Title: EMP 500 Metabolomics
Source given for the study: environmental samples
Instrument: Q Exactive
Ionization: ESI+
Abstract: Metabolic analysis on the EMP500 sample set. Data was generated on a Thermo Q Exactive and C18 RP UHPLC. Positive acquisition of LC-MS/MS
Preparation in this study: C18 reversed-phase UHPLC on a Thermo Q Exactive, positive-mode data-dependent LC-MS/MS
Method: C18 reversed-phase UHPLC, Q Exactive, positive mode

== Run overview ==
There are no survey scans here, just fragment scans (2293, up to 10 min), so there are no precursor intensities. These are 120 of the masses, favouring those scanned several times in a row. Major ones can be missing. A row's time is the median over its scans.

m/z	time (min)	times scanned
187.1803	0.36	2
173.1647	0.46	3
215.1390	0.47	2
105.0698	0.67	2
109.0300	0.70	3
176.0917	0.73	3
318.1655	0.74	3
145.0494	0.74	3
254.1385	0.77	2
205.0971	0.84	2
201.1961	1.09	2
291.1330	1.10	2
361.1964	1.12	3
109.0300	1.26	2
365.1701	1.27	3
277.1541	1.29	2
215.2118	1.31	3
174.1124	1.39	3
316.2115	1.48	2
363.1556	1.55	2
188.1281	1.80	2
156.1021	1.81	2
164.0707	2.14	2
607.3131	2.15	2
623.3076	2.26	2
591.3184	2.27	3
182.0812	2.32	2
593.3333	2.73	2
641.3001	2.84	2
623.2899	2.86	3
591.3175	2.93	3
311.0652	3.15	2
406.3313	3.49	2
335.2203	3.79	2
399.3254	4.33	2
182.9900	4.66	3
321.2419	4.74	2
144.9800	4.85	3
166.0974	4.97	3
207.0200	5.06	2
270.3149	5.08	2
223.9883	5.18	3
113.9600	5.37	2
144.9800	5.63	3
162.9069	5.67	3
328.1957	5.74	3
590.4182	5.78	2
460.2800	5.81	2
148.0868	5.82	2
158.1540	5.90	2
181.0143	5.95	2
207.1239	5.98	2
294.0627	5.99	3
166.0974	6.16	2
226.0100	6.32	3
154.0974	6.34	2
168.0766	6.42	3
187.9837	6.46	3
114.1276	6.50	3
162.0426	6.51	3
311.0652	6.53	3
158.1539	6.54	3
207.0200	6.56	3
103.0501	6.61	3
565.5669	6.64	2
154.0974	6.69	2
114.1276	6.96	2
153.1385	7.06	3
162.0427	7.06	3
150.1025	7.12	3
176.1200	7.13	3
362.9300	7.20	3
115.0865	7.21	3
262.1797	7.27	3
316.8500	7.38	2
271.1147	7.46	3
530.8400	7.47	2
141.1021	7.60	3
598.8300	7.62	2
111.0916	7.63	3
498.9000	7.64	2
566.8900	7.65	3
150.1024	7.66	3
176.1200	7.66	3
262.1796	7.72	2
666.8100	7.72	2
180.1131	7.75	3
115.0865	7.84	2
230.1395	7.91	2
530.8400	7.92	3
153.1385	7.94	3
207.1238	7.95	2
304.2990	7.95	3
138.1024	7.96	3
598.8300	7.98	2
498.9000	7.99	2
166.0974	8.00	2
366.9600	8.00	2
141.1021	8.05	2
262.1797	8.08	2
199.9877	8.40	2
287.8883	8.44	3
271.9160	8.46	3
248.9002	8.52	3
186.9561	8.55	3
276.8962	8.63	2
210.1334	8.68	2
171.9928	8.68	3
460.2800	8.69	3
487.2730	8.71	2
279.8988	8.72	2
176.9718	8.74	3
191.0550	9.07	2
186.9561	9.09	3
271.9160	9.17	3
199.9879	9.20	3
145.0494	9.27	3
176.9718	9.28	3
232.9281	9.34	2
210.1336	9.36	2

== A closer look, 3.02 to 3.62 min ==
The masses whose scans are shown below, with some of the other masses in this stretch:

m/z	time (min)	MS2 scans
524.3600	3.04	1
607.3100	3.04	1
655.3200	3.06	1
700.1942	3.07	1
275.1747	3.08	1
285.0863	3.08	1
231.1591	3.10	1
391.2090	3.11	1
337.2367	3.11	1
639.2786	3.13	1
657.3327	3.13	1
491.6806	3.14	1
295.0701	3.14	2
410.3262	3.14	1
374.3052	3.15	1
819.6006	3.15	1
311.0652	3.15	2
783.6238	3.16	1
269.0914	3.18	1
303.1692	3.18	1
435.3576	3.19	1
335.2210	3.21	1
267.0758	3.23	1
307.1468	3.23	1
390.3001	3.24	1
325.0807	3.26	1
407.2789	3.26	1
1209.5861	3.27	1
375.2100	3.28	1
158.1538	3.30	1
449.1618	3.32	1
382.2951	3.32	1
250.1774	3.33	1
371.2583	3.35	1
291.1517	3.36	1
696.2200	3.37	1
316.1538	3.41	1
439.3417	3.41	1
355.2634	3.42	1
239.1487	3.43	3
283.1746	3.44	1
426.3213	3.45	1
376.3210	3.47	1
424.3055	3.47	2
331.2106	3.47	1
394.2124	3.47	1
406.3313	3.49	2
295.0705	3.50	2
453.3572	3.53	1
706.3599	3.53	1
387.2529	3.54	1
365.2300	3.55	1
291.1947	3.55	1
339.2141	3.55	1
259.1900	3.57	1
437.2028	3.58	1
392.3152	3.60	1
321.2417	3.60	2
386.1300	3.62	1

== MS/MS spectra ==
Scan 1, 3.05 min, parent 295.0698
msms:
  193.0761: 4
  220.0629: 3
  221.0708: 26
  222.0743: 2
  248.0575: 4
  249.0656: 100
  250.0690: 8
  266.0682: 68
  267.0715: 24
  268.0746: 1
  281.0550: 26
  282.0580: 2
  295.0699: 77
The ion is C16H11N2O4+. Estimated probability 0.99.
Peaks: m/z 221.0708 C14H9N2O+; m/z 249.0656 C15H9N2O2+; m/z 266.0682 C15H10N2O3+•; m/z 281.0550 C15H9N2O4+; m/z 295.0699 precursor

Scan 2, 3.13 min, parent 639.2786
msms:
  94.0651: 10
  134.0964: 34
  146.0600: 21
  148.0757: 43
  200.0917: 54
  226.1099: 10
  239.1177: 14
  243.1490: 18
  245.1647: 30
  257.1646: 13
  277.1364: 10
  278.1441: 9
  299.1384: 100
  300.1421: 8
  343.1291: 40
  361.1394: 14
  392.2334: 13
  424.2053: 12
By mass alone: 134.0964 C9H12N+, 94.0651 C6H8N+. No formula scored well. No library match.

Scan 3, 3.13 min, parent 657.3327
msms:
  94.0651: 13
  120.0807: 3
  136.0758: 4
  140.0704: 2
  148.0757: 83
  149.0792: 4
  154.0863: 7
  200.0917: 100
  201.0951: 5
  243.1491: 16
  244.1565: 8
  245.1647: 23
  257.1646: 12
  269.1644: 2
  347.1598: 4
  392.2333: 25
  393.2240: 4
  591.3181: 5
By mass alone: 154.0863 C8H12NO2+, 94.0651 C6H8N+. No formula scored well. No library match.

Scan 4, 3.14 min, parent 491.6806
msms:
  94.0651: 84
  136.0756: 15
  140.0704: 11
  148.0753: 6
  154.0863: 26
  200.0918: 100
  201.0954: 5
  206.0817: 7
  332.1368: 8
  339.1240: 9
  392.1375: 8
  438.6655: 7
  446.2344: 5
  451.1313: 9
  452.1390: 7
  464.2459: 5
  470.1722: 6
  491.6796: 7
By mass alone: 154.0863 C8H12NO2+, 136.0756 C8H10NO+, 94.0651 C6H8N+. Commonly read as 136.0756 (tyrosine immonium), though other structures fit. No formula scored well. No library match.

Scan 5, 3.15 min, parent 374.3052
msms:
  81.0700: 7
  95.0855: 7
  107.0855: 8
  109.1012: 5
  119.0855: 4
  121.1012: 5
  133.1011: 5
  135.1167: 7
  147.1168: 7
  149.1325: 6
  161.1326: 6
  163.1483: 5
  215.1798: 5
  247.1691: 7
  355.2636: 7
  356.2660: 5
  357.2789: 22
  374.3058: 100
The ion is C24H40NO2+. Estimated probability 1.00. Class: Steroids and steroid derivatives.
Peaks: m/z 81.0700 C6H9+; m/z 95.0855 C7H11+; m/z 107.0855 C8H11+; m/z 109.1012 C8H13+; m/z 119.0855 C9H11+; m/z 121.1012 C9H13+; m/z 133.1011 C10H13+; m/z 135.1167 C10H15+; m/z 147.1168 C11H15+; m/z 149.1325 C11H17+; m/z 161.1326 C12H17+; m/z 163.1483 C12H19+; m/z 215.1798 C16H23+; m/z 247.1691 C16H23O2+; m/z 357.2789 C24H37O2+; m/z 374.3058 precursor

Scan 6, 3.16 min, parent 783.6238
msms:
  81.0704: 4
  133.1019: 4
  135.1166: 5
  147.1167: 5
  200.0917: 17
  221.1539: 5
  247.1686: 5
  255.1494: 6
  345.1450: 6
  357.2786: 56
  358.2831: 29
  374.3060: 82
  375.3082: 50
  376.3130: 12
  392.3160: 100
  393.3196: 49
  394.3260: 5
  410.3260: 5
Best ion formula, uncertain: C48H83N2O6+. This ion alone may not settle the call. Estimated probability 0.66.
Peaks: m/z 81.0704 C6H9+; m/z 133.1019 C10H13+; m/z 135.1166 C10H15+; m/z 147.1167 C11H15+; m/z 200.0917 C9H14NO4+; m/z 221.1539 C14H21O2+; m/z 247.1686 C16H23O2+; m/z 255.1494 C16H19N2O+; m/z 345.1450 C18H21N2O5+; m/z 357.2786 C24H37O2+; m/z 374.3060 C24H40NO2+; m/z 392.3160 C24H42NO3+; m/z 410.3260 C24H44NO4+

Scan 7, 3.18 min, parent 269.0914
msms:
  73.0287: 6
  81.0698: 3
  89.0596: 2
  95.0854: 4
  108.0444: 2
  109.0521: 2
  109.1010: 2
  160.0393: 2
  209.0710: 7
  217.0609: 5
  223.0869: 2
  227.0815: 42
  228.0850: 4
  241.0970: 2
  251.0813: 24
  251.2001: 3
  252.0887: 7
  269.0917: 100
Likely formula C15H12N2O3 ([M+H]+, ion C15H13N2O3+). Estimated probability 0.82.
Peaks: m/z 73.0287 C3H5O2+; m/z 108.0444 C6H6NO+; m/z 160.0393 C9H6NO2+; m/z 209.0710 C13H9N2O+; m/z 217.0609 C11H9N2O3+; m/z 223.0869 C14H11N2O+; m/z 227.0815 C13H11N2O2+; m/z 241.0970 C14H13N2O2+; m/z 251.0813 C15H11N2O2+; m/z 252.0887 C15H12N2O2+•; m/z 269.0917 precursor

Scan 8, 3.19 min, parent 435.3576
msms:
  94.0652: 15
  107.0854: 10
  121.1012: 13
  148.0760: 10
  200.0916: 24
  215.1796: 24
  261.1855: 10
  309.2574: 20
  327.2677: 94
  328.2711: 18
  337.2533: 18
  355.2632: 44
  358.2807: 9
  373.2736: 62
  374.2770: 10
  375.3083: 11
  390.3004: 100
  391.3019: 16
Best ion formula, uncertain: C26H47N2O3+. Estimated probability 0.53.
Peaks: m/z 94.0652 C6H8N+; m/z 107.0854 C8H11+; m/z 121.1012 C9H13+; m/z 148.0760 C9H10NO+; m/z 215.1796 C16H23+; m/z 261.1855 C17H25O2+; m/z 309.2574 C23H33+; m/z 327.2677 C23H35O+; m/z 390.3004 C24H40NO3+

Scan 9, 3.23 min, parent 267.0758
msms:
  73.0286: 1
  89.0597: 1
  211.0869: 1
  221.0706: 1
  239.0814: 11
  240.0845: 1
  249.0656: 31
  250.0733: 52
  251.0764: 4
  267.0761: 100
Likely formula C15H10N2O3 ([M+H]+, ion C15H11N2O3+). Estimated probability 0.97.
Peaks: m/z 239.0814 C14H11N2O2+; m/z 249.0656 C15H9N2O2+; m/z 250.0733 C15H10N2O2+•; m/z 267.0761 precursor
Possible structures for C15H10N2O3 [M+H]+ (probability): COc1ccc2c3cc[n+]([O-])c4ccc(=O)n(c2c1)c34, p=4%; 2,12-dihydroxybenzimidazolo[2,1-a]isoquinolin-3-one, O=c1cc2ccn3c4ccccc4n(O)c3c-2cc1O, p=4%; [O-][n+]1c2c(O)cccc2cc2c1c1ccccc1n2O (in silico), p=3%; other, p=89%

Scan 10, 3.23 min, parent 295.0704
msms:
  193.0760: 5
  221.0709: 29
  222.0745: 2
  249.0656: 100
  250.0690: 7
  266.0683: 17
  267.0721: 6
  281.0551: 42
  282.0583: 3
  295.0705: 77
The ion is C16H11N2O4+. Estimated probability 0.99.
Peaks: m/z 193.0760 C13H9N2+; m/z 221.0709 C14H9N2O+; m/z 249.0656 C15H9N2O2+; m/z 266.0683 C15H10N2O3+•; m/z 281.0551 C15H9N2O4+; m/z 295.0705 precursor

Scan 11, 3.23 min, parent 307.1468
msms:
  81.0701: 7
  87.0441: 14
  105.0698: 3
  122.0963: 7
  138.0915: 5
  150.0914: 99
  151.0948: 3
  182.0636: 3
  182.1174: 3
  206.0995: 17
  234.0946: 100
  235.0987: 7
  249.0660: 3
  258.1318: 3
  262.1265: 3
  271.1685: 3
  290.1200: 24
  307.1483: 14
Likely formula C16H22N2O2S ([M+H]+, ion C16H23N2O2S+). Estimated probability 0.78.
Peaks: m/z 81.0701 C6H9+; m/z 87.0441 C4H7O2+; m/z 122.0963 C8H12N+; m/z 138.0915 C8H12NO+; m/z 150.0914 C9H12NO+; m/z 206.0995 C12H16NS+; m/z 234.0946 C13H16NOS+; m/z 290.1200 C16H20NO2S+; m/z 307.1483 precursor

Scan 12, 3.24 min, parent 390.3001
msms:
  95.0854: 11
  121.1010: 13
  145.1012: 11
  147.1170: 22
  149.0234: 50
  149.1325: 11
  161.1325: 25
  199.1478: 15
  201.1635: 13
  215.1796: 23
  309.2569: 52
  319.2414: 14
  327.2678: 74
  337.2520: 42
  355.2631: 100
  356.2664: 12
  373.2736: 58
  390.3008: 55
The ion is C24H40NO3+. Estimated probability 0.99. Class: Steroids and steroid derivatives.
Peaks: m/z 95.0854 C7H11+; m/z 121.1010 C9H13+; m/z 145.1012 C11H13+; m/z 147.1170 C11H15+; m/z 149.0234 C8H5O3+; m/z 149.1325 C11H17+; m/z 161.1325 C12H17+; m/z 199.1478 C15H19+; m/z 201.1635 C15H21+; m/z 215.1796 C16H23+; m/z 309.2569 C23H33+; m/z 319.2414 C24H31+; m/z 327.2678 C23H35O+; m/z 337.2520 C24H33O+; m/z 355.2631 C24H35O2+; m/z 373.2736 C24H37O3+; m/z 390.3008 precursor

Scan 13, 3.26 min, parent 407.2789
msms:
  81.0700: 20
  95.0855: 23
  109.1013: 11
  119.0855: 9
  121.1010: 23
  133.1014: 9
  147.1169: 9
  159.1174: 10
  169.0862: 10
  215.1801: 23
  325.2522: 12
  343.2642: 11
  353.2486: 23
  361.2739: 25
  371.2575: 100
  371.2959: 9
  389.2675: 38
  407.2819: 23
Likely formula C24H38O5 ([M+H]+, ion C24H39O5+). Estimated probability 0.78. Class: Steroids and steroid derivatives.
Peaks: m/z 81.0700 C6H9+; m/z 95.0855 C7H11+; m/z 109.1013 C8H13+; m/z 119.0855 C9H11+; m/z 121.1010 C9H13+; m/z 133.1014 C10H13+; m/z 147.1169 C11H15+; m/z 159.1174 C12H15+; m/z 169.0862 C9H13O3+; m/z 215.1801 C16H23+; m/z 325.2522 C23H33O+; m/z 343.2642 C23H35O2+; m/z 353.2486 C24H33O2+; m/z 361.2739 C23H37O3+; m/z 371.2575 C24H35O3+; m/z 389.2675 C24H37O4+; m/z 407.2819 precursor

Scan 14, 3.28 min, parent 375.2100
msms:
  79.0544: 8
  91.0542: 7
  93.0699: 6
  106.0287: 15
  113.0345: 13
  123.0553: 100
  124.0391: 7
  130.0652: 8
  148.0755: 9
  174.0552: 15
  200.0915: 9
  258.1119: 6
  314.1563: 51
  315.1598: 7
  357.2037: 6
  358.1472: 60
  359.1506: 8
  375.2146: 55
By mass alone: 130.0652 C9H8N+, 123.0553 C6H7N2O+, 113.0345 C4H5N2O2+, 93.0699 C7H9+, 91.0542 C7H7+, 79.0544 C6H7+. No formula scored well. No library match.

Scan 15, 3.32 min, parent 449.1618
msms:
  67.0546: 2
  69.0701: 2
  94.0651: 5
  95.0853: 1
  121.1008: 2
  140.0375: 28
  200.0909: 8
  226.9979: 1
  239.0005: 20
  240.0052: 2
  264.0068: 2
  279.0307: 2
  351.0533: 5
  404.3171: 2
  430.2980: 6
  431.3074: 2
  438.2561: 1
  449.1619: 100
By mass alone: 121.1008 C9H13+, 95.0853 C7H11+, 94.0651 C6H8N+, 69.0701 C5H9+, 67.0546 C5H7+. No formula scored well. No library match.

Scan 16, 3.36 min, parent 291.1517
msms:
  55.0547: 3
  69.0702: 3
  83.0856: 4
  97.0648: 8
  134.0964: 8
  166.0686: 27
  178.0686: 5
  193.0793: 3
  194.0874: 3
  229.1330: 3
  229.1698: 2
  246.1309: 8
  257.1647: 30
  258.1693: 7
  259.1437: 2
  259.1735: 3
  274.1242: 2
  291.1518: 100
Likely formula C16H22N2OS ([M+H]+, ion C16H23N2OS+). Estimated probability 0.82.
Peaks: m/z 55.0547 C4H7+; m/z 69.0702 C5H9+; m/z 83.0856 C6H11+; m/z 97.0648 C6H9O+; m/z 134.0964 C9H12N+; m/z 166.0686 C9H12NS+; m/z 178.0686 C10H12NS+; m/z 193.0793 C10H13N2S+; m/z 194.0874 C10H14N2S+•; m/z 229.1330 C14H17N2O+; m/z 229.1698 C15H21N2+; m/z 246.1309 C15H20NS+; m/z 257.1647 C16H21N2O+; m/z 291.1518 precursor

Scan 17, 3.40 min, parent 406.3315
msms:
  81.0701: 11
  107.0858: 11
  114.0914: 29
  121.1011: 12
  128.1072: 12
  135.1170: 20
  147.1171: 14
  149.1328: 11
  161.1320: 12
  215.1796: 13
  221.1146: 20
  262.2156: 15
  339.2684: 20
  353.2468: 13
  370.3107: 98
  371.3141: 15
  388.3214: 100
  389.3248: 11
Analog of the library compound (CC(CCC(=O)N1CCOCC1)C1CCC2C3CCC4CC(O)CCC4(C)C3CC(O)C12C); mass difference -56.0262, -C3H4O. That gives C25H43NO3 ([M+H]+). The link is tentative.
Peaks: m/z 107.0858 C8H11+; m/z 114.0914 C6H12NO+; m/z 121.1011 C9H13+; m/z 128.1072 C7H14NO+; m/z 135.1170 C10H15+; m/z 147.1171 C11H15+; m/z 149.1328 C11H17+; m/z 161.1320 C12H17+; m/z 215.1796 C16H23+; m/z 339.2684 C24H35O+; m/z 370.3107 C25H40NO+; m/z 388.3214 C25H42NO2+

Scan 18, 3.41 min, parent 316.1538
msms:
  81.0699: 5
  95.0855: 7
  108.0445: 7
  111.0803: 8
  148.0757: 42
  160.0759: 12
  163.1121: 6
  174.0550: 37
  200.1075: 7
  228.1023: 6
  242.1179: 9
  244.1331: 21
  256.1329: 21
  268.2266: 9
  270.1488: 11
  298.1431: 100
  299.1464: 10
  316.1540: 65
Likely formula C18H21NO4 ([M+H]+, ion C18H22NO4+). Estimated probability 0.93.
Peaks: m/z 81.0699 C6H9+; m/z 95.0855 C7H11+; m/z 108.0445 C6H6NO+; m/z 111.0803 C7H11O+; m/z 148.0757 C9H10NO+; m/z 160.0759 C10H10NO+; m/z 163.1121 C11H15O+; m/z 174.0550 C10H8NO2+; m/z 200.1075 C13H14NO+; m/z 228.1023 C14H14NO2+; m/z 242.1179 C15H16NO2+; m/z 244.1331 C15H18NO2+; m/z 256.1329 C16H18NO2+; m/z 270.1488 C17H20NO2+; m/z 298.1431 C18H20NO3+; m/z 316.1540 precursor

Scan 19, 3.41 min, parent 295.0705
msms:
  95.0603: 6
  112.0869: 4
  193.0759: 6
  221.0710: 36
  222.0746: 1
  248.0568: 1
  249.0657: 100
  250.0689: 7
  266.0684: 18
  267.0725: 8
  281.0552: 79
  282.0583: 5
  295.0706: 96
The ion is C16H11N2O4+. Estimated probability 0.99.
Peaks: m/z 193.0759 C13H9N2+; m/z 221.0710 C14H9N2O+; m/z 249.0657 C15H9N2O2+; m/z 266.0684 C15H10N2O3+•; m/z 281.0552 C15H9N2O4+; m/z 295.0706 precursor

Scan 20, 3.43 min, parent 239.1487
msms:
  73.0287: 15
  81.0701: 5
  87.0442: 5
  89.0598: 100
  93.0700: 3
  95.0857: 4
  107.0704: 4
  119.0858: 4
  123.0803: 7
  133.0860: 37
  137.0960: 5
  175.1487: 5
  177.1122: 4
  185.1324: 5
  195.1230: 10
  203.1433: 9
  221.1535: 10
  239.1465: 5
The ion is C10H23O6+. Estimated probability 1.00. Class: Organooxygen compounds. Possibly formed in the source.
Peaks: m/z 73.0287 C3H5O2+; m/z 81.0701 C6H9+; m/z 87.0442 C4H7O2+; m/z 89.0598 C4H9O2+; m/z 95.0857 C7H11+; m/z 123.0803 C8H11O+; m/z 133.0860 C6H13O3+; m/z 137.0960 C9H13O+; m/z 177.1122 C8H17O4+; m/z 195.1230 C8H19O5+; m/z 239.1465 precursor

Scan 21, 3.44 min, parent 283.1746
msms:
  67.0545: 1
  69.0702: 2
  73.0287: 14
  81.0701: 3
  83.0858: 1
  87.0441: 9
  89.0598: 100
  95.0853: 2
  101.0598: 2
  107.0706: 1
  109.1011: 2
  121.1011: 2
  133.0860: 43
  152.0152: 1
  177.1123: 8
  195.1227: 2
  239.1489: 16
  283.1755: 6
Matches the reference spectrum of Hexaethylene glycol. Formula C12H26O7, ion [M+H]+, structure OCCOCCOCCOCCOCCOCCO.
Peaks: m/z 87.0441 C4H7O2+; m/z 89.0598 C4H9O2+ (piece *CCOCCO); m/z 133.0860 C6H13O3+ (piece *CCOCCOCCO); m/z 177.1123 C8H17O4+ (piece *CCOCCOCCOCCO); m/z 195.1227 C8H19O5+ (piece *OCCOCCOCCOCCO); m/z 239.1489 C10H23O6+; m/z 283.1755 precursor

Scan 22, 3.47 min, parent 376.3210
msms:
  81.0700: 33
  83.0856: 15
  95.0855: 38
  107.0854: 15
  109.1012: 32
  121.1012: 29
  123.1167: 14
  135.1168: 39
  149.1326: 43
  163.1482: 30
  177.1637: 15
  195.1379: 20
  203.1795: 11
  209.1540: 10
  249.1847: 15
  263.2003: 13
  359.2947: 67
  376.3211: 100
The ion is C24H42NO2+. Estimated probability 1.00. Class: Steroids and steroid derivatives.
Peaks: m/z 81.0700 C6H9+; m/z 83.0856 C6H11+; m/z 95.0855 C7H11+; m/z 107.0854 C8H11+; m/z 109.1012 C8H13+; m/z 121.1012 C9H13+; m/z 123.1167 C9H15+; m/z 135.1168 C10H15+; m/z 149.1326 C11H17+; m/z 163.1482 C12H19+; m/z 177.1637 C13H21+; m/z 195.1379 C12H19O2+; m/z 203.1795 C15H23+; m/z 209.1540 C13H21O2+; m/z 249.1847 C16H25O2+; m/z 263.2003 C17H27O2+; m/z 359.2947 C24H39O2+; m/z 376.3211 precursor

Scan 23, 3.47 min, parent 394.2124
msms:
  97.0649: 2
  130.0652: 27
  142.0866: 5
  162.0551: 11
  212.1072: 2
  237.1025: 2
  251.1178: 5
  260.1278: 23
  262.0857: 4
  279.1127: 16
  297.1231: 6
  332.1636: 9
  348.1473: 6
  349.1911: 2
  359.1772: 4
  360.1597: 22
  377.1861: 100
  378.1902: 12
Likely formula C23H27N3O3 ([M+H]+, ion C23H28N3O3+). Estimated probability 0.78.
Peaks: m/z 130.0652 C9H8N+; m/z 142.0866 C7H12NO2+; m/z 162.0551 C9H8NO2+; m/z 251.1178 C16H15N2O+; m/z 260.1278 C15H18NO3+; m/z 279.1127 C17H15N2O2+; m/z 297.1231 C17H17N2O3+; m/z 332.1636 C22H22NO2+; m/z 377.1861 C23H25N2O3+

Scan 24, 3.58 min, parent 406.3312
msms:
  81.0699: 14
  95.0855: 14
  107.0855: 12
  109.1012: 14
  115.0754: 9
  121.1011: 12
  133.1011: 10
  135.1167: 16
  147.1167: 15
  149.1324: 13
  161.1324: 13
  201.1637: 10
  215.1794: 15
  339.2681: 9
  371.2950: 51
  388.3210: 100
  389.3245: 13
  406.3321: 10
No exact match. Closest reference: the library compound, CC(CCC(=O)O)C1CCC2C3C(O)CC4CC(NN)CCC4(C)C3CCC12C ([M+H]+ 407.3268), shifted by -0.9952 (+CH -N). Formula C25H43NO3, [M+H]+. The formula is firmer than the structure.
Peaks: m/z 81.0699 C6H9+; m/z 95.0855 C7H11+; m/z 107.0855 C8H11+; m/z 109.1012 C8H13+; m/z 121.1011 C9H13+; m/z 133.1011 C10H13+; m/z 135.1167 C10H15+; m/z 147.1167 C11H15+; m/z 149.1324 C11H17+; m/z 161.1324 C12H17+; m/z 201.1637 C15H21+; m/z 215.1794 C16H23+; m/z 339.2681 C24H35O+; m/z 371.2950 C25H39O2+; m/z 388.3210 C25H42NO2+; m/z 406.3321 precursor

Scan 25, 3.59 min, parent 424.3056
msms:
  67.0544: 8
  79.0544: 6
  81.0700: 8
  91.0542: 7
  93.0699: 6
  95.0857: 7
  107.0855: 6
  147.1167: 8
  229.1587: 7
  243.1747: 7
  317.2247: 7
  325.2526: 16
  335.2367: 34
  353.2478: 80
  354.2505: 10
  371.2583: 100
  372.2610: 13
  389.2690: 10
Level 3: C24H38O5 | [M+NH4]+ | 3-Dehydrocholic acid or isomer | CC(CCC(=O)O)C1CCC2C3C(O)CC4CC(=O)CCC4(C)C3CC(O)C12C. Compound class: Steroids and steroid derivatives.
Peaks: m/z 67.0544 C5H7+; m/z 79.0544 C6H7+; m/z 81.0700 C6H9+; m/z 93.0699 C7H9+; m/z 95.0857 C7H11+; m/z 107.0855 C8H11+; m/z 147.1167 C11H15+; m/z 335.2367 C24H31O+; m/z 353.2478 C24H33O2+; m/z 371.2583 C24H35O3+

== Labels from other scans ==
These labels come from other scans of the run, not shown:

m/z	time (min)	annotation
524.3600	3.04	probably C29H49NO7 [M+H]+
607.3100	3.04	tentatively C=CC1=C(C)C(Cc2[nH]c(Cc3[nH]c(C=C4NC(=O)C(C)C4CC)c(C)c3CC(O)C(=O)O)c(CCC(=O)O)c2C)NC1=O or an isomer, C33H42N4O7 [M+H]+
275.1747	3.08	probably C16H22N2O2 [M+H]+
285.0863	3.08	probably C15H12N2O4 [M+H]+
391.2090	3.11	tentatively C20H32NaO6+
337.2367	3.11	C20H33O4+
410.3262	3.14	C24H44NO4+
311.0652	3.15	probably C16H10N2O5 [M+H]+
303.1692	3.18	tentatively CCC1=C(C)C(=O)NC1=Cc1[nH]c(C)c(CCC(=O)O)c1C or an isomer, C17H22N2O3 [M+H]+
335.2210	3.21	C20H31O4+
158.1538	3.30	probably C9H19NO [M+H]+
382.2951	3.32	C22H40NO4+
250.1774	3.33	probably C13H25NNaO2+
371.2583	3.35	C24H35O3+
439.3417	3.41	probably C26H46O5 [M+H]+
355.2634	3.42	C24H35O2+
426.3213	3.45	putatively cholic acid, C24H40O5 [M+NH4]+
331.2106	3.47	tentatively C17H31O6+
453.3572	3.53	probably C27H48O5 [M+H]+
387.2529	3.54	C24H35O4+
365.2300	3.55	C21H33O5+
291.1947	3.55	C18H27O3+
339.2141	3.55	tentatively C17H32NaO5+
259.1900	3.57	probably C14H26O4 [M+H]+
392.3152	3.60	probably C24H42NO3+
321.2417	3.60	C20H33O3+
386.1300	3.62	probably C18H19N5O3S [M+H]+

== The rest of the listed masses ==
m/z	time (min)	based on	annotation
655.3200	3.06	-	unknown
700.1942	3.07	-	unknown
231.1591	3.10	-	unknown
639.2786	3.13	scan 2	unknown
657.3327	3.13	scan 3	unknown
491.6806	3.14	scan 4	unknown
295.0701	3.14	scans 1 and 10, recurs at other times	C16H11N2O4+ (perhaps background, or a peak's tail)
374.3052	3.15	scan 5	C24H40NO2+
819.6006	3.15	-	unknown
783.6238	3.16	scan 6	tentatively C48H83N2O6+
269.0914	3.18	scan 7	probably C15H12N2O3 [M+H]+
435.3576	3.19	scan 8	tentatively C26H47N2O3+
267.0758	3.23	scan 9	probably C15H10N2O3 [M+H]+
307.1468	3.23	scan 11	probably C16H22N2O2S [M+H]+
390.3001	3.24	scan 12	C24H40NO3+
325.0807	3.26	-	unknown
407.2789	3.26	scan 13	probably C24H38O5 [M+H]+
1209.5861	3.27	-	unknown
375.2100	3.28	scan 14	unknown
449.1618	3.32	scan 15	unknown
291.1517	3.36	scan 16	probably C16H22N2OS [M+H]+
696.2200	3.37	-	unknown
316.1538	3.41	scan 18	probably C18H21NO4 [M+H]+
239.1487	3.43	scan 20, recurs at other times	C10H23O6+ (perhaps background, or a peak's tail)
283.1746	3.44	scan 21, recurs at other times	putatively Hexaethylene glycol, C12H26O7 [M+H]+, usually a lab contaminant (perhaps background, or a peak's tail)
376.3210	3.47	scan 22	C24H42NO2+
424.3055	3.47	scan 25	tentatively 3-Dehydrocholic acid or an isomer, C24H38O5 [M+NH4]+
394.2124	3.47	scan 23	probably C23H27N3O3 [M+H]+
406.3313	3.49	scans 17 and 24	probably C25H43NO3 [M+H]+
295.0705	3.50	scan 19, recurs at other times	C16H11N2O4+ (perhaps background, or a peak's tail)
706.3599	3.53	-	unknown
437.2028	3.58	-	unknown